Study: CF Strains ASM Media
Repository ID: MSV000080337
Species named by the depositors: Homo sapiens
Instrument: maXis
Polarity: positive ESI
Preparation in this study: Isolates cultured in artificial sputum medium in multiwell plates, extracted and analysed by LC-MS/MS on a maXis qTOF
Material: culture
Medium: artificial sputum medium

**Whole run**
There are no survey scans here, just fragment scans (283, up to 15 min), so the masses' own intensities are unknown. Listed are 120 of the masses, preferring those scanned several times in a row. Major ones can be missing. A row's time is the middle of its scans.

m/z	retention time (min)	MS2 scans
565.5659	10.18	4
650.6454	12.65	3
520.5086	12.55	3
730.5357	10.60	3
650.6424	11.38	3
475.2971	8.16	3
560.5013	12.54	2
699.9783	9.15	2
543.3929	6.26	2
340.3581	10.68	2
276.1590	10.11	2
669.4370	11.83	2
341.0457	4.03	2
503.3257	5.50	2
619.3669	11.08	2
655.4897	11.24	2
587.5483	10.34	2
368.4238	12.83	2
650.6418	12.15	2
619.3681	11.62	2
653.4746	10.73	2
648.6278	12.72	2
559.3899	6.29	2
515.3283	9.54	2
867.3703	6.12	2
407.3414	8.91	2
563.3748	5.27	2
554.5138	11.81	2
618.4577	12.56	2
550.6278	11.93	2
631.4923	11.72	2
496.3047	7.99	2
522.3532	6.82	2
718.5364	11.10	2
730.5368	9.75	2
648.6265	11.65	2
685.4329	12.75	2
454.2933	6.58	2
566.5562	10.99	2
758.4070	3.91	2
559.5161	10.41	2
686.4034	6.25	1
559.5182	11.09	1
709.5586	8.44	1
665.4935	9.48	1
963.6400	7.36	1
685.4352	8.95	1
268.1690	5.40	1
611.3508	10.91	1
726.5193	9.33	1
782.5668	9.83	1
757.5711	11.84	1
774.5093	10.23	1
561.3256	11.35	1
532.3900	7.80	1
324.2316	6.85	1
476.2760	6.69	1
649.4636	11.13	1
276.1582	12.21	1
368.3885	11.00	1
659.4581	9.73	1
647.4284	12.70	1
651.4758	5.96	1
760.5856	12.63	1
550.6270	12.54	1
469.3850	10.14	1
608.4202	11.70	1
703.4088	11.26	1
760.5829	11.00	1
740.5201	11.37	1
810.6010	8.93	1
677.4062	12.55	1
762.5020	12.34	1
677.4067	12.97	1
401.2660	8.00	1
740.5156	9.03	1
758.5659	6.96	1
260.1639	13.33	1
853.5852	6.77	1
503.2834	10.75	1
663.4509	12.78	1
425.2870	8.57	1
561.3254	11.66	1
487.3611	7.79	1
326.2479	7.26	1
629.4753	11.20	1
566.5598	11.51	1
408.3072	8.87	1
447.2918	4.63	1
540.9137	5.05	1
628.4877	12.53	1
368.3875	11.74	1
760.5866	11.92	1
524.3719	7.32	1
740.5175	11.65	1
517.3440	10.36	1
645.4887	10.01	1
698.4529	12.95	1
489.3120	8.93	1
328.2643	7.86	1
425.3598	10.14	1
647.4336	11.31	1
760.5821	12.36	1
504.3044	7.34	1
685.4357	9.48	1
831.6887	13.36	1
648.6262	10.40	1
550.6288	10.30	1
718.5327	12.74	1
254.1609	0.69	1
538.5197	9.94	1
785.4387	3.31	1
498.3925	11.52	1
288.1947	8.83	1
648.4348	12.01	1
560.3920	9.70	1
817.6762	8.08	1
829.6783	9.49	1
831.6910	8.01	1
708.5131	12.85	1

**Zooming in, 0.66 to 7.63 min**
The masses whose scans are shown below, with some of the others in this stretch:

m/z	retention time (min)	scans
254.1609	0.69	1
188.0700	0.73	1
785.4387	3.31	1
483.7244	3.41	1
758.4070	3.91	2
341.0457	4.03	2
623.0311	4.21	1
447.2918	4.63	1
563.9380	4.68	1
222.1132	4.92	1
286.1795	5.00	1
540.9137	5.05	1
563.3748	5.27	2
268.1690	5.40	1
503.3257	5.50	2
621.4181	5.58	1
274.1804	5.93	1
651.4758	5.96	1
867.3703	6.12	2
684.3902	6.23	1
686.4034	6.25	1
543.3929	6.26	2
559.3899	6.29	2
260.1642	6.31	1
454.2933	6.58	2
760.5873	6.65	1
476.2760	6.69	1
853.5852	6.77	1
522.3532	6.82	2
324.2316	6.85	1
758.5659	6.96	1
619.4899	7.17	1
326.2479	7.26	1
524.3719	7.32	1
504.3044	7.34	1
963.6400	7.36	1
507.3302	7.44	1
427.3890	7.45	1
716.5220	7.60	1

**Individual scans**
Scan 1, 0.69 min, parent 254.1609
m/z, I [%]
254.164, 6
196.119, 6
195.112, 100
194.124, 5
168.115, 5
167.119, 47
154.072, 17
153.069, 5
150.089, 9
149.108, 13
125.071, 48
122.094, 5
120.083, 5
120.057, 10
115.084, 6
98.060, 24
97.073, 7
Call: Tentatively Verpacamide A, NC(N)=NCCCC1NC(=O)C2CCCN2C1=O or a related isomer (C11H19N5O2, [M+H]+). Estimated probability 0.66.
Fragment ions: 98.060: C5H8NO+ | 125.071: C6H9N2O+ | 149.108: C9H13N2+ | 154.072: C5H8N5O+ | 167.119: C9H15N2O+ loss of C2H5N3O | 196.119: C8H14N5O+ loss of C3H6O | 254.164: precursor

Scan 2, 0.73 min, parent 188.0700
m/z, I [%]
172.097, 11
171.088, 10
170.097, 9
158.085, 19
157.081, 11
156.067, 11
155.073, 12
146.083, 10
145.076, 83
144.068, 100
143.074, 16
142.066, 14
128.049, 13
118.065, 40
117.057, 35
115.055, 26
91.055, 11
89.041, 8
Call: Tentative composition C11H10NO2+.

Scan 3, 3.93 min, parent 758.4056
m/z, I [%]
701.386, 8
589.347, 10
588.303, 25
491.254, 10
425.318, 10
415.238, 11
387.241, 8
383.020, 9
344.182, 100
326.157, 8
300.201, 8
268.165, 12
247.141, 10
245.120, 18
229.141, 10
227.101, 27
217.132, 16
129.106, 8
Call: Ion C37H56N7O10+, likely [M+H]+ of C37H55N7O10; structure open. This scan alone may not settle the call. Estimated probability 0.70.
Fragment ions: 229.141: C8H17N6O2+ | 247.141: C9H19N4O4+ | 268.165: C13H22N3O3+ | 701.386: C35H53N6O9+ loss of C2H3NO
Structure candidates for C37H55N7O10 [M+H]+, most likely first: CC(NC(=O)C(N)C(C)C)C(=O)N1CCCC1C(=O)NC(Cc1ccccc1)C(=O)N1CCCC1C(=O)NC(CCC(=O)O)C(=O)NC(C(=O)O)C(C)C (in silico) (0.14) | something else (0.86)

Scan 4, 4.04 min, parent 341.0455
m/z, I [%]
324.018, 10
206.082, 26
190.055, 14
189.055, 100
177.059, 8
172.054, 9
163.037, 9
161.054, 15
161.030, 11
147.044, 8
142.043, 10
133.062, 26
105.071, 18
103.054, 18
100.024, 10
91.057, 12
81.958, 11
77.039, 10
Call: Fragments with one fitting formula: 103.054 C8H7+, 77.039 C6H5+.

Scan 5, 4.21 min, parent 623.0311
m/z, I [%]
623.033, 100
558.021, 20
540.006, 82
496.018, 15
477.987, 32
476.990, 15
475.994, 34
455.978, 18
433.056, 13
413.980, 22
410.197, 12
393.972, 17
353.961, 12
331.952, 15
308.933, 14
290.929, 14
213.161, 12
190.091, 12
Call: No confident match or formula.

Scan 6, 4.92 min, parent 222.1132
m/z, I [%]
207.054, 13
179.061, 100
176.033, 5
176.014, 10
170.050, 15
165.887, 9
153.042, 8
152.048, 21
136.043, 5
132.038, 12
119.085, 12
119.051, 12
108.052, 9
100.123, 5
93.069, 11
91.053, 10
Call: Mass differences fit C5H7NO3 to 93.069. Fragments with one fitting formula: 119.085 C9H11+.

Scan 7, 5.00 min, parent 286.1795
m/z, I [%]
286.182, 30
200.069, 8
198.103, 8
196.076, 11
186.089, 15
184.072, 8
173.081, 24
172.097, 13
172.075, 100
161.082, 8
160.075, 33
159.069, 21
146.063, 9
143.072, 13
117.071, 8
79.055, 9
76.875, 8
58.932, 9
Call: Ion C18H24NO2+, likely [M+H]+ of C18H23NO2; structure open. Estimated probability 0.85.
Fragment ions: 79.055: C6H7+ | 117.071: C9H9+ | 160.075: C10H10NO+ | 172.075: C11H10NO+ | 286.182: precursor
Structure candidates for C18H23NO2 [M+H]+, most likely first: CC(=O)CCCCCCCc1cc(=O)c2ccccc2[nH]1 (0.09) | CCCCCCC(=O)CCc1cc(=O)c2ccccc2[nH]1 (in silico) (0.03) | something else (0.88)

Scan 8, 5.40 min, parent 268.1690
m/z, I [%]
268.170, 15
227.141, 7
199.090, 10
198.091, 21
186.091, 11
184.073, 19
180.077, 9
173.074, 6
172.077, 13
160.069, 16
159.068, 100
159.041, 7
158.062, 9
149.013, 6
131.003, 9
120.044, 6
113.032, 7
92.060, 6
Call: Ion C18H22NO+, likely [M+H]+ of C18H21NO; structure open. Estimated probability 0.94. Class: Quinolines and derivatives.
Fragment ions: 120.044: C7H6NO+ | 172.077: C11H10NO+ loss of C7H12 | 186.091: C12H12NO+ loss of C6H10 | 198.091: C13H12NO+ loss of C5H10 | 268.170: precursor
Structure candidates for C18H21NO [M+H]+, most likely first: 2-nona-3,6-dienyl-1H-quinolin-4-one, CCC=CCC=CCCc1cc(=O)c2ccccc2[nH]1 (0.06) | CCCC(C)=C1CC1c1[nH]c2ccccc2c(=O)c1C (0.04) | something else (0.90)

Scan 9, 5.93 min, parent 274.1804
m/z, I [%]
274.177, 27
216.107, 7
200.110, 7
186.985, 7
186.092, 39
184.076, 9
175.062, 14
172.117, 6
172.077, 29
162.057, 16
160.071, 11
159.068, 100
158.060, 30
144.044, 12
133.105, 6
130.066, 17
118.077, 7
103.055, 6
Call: Ion C17H24NO2+, likely [M+H]+ of C17H23NO2; structure open. Estimated probability 0.94.
Fragment ions: 103.055: C8H7+ | 130.066: C9H8N+ | 144.044: C9H6NO+ | 158.060: C10H8NO+ | 172.077: C11H10NO+ | 186.092: C12H12NO+ loss of C5H12O | 274.177: precursor
Structure candidates for C17H23NO2 [M+H]+, most likely first: 2-n-octyl-4-hydroxyquinoline N-oxide, CCCCCCCCc1cc(O)c2ccccc2[n+]1[O-] (0.23) | 2-heptyl-1-methoxy-4(1H)-quinolinone, CCCCCCCc1cc(=O)c2ccccc2n1OC (0.03) | something else (0.74)

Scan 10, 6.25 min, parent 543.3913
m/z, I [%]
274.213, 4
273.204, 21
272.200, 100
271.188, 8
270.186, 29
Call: Tentative composition C36H51N2O2+. Estimated probability 0.82.
Fragment ions: 270.186: C18H24NO+ | 272.200: C18H26NO+

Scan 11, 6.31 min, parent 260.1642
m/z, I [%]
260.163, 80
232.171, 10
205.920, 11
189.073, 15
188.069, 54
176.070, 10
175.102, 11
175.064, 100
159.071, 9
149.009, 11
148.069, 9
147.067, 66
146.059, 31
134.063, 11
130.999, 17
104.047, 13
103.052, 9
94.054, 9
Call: Likely 2-heptyl-3-hydroxy-4(1H)-Quinolone, CCCCCCCc1nc2ccccc2c(O)c1O or a close isomer (C16H21NO2, [M+H]+). Estimated probability 0.74.
Fragment ions: 176.070: C10H10NO2+ loss of C6H12 | 188.069: C11H10NO2+ loss of C5H12 | 232.171: C15H22NO+ loss of CO | 260.163: precursor
Structure candidates for C16H21NO2 [M+H]+, most likely first: 2-heptyl-3-hydroxy-4(1H)-Quinolone, CCCCCCCc1nc2ccccc2c(O)c1O (0.43) | something else (0.57)

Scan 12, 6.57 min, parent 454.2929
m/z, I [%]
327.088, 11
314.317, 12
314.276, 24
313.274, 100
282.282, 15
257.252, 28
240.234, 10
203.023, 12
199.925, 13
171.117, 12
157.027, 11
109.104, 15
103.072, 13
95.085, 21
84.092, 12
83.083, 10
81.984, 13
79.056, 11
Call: Fragments are those of a lysophosphatidylethanolamine. Mass fits LPE 16:0, C21H44NO7P, as [M+H]+.
Fragment ions: 95.085: C7H11+ | 157.027: C3H10O5P+ | 171.117: C13H15+ | 240.234: C15H30NO+ | 313.274: C19H37O3+

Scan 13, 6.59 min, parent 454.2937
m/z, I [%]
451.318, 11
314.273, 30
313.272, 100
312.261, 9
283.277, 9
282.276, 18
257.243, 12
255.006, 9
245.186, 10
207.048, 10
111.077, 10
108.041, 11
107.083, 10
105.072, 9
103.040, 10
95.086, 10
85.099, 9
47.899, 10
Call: [M+H]+ of LPE 16:0, C21H44NO7P (rule-based lipid annotation).
Fragment ions: 95.086: C7H11+ | 103.040: C4H7O3+ | 313.272: C19H37O3+

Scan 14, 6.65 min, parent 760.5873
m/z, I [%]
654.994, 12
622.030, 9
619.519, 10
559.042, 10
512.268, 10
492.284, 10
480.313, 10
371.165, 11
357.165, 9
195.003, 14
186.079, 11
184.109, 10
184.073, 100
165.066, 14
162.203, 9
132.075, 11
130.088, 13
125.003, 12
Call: phosphatidylcholine; PC 34:1; C42H82NO8P; [M+H]+. Only the total of carbons and double bonds is known.
Fragment ions: 184.073: C5H15NO4P+ | 184.109: C6H19NO3P+ | 480.313: C23H47NO7P+

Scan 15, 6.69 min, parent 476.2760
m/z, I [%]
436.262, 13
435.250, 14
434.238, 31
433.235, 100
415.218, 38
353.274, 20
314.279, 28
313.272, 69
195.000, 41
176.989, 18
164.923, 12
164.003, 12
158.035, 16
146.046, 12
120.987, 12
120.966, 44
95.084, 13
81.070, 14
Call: Likely the lipid LPE 16:0 (C21H44NO7P, [M+Na]+). Estimated probability 0.81.
Fragment ions: 81.070: C6H9+ | 313.272: C19H37O3+ | 433.235: C19H39NaO7P+ loss of C2H5N

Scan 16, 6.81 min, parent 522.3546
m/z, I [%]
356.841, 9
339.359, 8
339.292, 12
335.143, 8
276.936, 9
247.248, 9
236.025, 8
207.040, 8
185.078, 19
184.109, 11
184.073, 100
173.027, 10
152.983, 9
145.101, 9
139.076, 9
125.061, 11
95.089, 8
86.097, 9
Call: Tentative composition C26H53NO7P+. Estimated probability 0.89. Class: Glycerophospholipids.
Fragment ions: 86.097: C5H12N+ | 125.061: C7H9O2+ | 139.076: C8H11O2+ | 145.101: C11H13+ | 184.073: C5H15NO4P+ | 184.109: C6H19NO3P+ | 339.359: C23H47O+

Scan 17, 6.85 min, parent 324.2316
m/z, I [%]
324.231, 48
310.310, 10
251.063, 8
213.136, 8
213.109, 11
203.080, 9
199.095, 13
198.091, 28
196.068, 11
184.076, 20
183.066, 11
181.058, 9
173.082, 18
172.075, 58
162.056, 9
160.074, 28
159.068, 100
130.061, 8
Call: Tentative composition C22H30NO+. Estimated probability 0.81.
Fragment ions: 172.075: C11H10NO+ | 184.076: C12H10NO+ | 198.091: C13H12NO+ | 324.231: precursor

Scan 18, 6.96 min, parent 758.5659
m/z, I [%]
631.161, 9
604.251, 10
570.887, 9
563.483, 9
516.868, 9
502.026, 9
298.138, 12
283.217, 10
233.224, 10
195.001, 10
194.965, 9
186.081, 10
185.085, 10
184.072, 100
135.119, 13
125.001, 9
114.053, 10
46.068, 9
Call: [M+H]+ of PC 34:2, C42H80NO8P (rule-based lipid annotation). Sum composition; the individual chains are not resolved.
Fragment ions: 125.001: C2H6O4P+ | 184.072: C5H15NO4P+

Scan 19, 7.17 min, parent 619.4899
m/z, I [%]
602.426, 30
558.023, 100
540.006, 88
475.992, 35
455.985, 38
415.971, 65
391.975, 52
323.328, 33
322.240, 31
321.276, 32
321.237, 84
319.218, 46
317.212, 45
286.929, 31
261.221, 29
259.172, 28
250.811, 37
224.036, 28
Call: Composition C36H68NaO6+; not identified further. This scan alone may not settle the call. Some main peaks are unassigned, so the spectrum may be mixed.

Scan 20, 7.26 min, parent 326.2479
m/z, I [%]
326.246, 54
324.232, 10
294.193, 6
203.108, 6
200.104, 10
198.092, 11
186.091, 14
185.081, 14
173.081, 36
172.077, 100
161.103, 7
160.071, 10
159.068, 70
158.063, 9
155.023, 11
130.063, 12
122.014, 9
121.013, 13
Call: Composition C22H32NO+; not identified further. This scan alone may not settle the call. Estimated probability 0.93.
Fragment ions: 172.077: C11H10NO+ | 186.091: C12H12NO+ | 198.092: C13H12NO+ | 326.246: precursor
Structure candidates for C22H31NO [M+H]+, most likely first: 3-[(E)-dodec-1-enyl]-2-methyl-1H-quinolin-4-one, CCCCCCCCCCC=Cc1c(C)[nH]c2ccccc2c1=O (0.11) | 2-[(Z)-dodec-7-enyl]-1-methylquinolin-4-one, CCCCC=CCCCCCCc1cc(=O)c2ccccc2n1C (0.07) | 2-[(Z)-dodec-5-enyl]-1-methylquinolin-4-one, CCCCCCC=CCCCCc1cc(=O)c2ccccc2n1C (0.04) | 2-[(E)-tridec-4-enyl]-1H-quinolin-4-one, CCCCCCCCC=CCCCc1cc(=O)c2ccccc2[nH]1 (0.03) | something else (0.75)

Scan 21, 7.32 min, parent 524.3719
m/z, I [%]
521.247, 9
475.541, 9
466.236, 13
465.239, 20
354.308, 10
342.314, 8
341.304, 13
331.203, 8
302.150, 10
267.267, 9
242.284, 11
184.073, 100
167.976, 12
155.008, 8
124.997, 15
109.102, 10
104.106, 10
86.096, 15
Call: Level 3: LPC 18:0 | C26H54NO7P | [M+H]+. The spectrum gives chain length, not branching or attachment site.
Fragment ions: 86.096: C5H12N+ | 104.106: C5H14NO+ | 109.102: C8H13+ | 184.073: C5H15NO4P+ | 242.284: C16H36N+ | 267.267: C18H35O+ | 341.304: C21H41O3+ | 342.314: C24H40N+

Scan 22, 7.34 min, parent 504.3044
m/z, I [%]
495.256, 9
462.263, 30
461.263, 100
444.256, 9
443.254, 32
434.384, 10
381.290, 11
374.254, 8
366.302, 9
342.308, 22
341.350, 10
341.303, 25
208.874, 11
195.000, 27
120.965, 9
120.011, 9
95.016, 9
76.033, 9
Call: Likely the lipid LPE 18:0 (C23H48NO7P, [M+Na]+). Estimated probability 0.74.
Fragment ions: 341.303: C21H41O3+ | 366.302: C22H40NO3+ | 443.254: C21H41NaO6P+ loss of C2H7NO | 461.263: C21H43NaO7P+ loss of C2H5N

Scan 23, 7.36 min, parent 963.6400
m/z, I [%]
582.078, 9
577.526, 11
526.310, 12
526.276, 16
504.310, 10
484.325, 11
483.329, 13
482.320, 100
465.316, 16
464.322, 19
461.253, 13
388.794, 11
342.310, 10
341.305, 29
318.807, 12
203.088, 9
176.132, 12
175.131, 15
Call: Comes out with scan 22, and together they fit one molecule, C23H48NO7P, as [M+Na]+ there and [2M+H]+ here. So this ion is probably C46H97N2O14P2+.
Fragment ions: 341.305: C21H41O3+

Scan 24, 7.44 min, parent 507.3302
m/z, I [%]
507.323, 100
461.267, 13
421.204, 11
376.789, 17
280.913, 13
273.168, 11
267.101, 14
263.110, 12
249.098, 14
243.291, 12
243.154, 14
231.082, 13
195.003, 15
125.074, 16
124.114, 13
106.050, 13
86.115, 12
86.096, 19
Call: Fragments with one fitting formula: 124.114 C8H14N+, 106.050 C3H8NO3+, 86.096 C5H12N+.

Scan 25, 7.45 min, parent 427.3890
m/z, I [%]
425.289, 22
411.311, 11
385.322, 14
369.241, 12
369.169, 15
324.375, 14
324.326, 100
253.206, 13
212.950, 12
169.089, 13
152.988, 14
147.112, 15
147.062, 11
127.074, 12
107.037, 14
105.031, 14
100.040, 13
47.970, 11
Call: Composition C25H51N2O3+; not identified further. This scan alone may not settle the call.

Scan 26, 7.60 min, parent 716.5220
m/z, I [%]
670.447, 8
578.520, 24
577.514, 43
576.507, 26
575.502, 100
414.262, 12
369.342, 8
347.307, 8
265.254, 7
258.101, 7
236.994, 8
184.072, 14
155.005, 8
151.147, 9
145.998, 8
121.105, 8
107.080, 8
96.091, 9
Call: Composition C39H75NO8P+; not identified further. Estimated probability 0.99.
Fragment ions: 184.072: C5H15NO4P+ | 236.994: C10H6O5P+ | 265.254: C18H33O+ | 414.262: C18H41NO7P+ | 575.502: C37H67O4+

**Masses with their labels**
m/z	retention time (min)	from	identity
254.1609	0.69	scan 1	tentatively Verpacamide A or an isomer, C11H19N5O2 [M+H]+
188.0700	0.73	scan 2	tentatively C11H10NO2+
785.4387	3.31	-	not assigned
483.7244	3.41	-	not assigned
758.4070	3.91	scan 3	probably C37H55N7O10 [M+H]+
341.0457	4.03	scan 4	not assigned
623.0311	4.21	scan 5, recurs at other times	not assigned (perhaps background, or a peak's tail)
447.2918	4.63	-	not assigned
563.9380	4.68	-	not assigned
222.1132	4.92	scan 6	not assigned
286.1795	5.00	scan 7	probably C18H23NO2 [M+H]+
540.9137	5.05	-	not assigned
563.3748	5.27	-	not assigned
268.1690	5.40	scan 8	probably C18H21NO [M+H]+
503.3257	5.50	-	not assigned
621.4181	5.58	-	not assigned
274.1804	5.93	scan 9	probably C17H23NO2 [M+H]+
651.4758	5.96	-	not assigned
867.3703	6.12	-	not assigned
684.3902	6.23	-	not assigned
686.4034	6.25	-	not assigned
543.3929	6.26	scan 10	tentatively C36H51N2O2+
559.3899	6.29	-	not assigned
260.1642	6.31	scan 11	likely 2-heptyl-3-hydroxy-4(1H)-Quinolone or an isomer, C16H21NO2 [M+H]+
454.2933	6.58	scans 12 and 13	LPE 16:0, C21H44NO7P [M+H]+
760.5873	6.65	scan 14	PC 34:1, C42H82NO8P [M+H]+
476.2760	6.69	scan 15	likely LPE 16:0, C21H44NO7P [M+Na]+
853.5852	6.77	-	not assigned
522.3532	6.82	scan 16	tentatively C26H53NO7P+
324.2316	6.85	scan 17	tentatively C22H30NO+
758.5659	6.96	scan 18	PC 34:2, C42H80NO8P [M+H]+
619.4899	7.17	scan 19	probably C36H68NaO6+ (the spectrum may be mixed)
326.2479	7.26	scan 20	probably C22H32NO+
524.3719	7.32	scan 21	LPC 18:0, C26H54NO7P [M+H]+
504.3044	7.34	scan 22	likely LPE 18:0, C23H48NO7P [M+Na]+
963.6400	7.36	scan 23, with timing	probably [2M+H]+ of the molecule that gives 504.3044 (likely LPE 18:0)
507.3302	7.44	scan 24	not assigned
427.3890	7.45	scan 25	probably C25H51N2O3+
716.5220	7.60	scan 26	C39H75NO8P+

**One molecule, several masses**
- At 7.34 min, 2 masses probably come from one molecule, likely LPE 18:0 (C23H48NO7P): 504.3044 [M+Na]+ and 963.6400 [2M+H]+.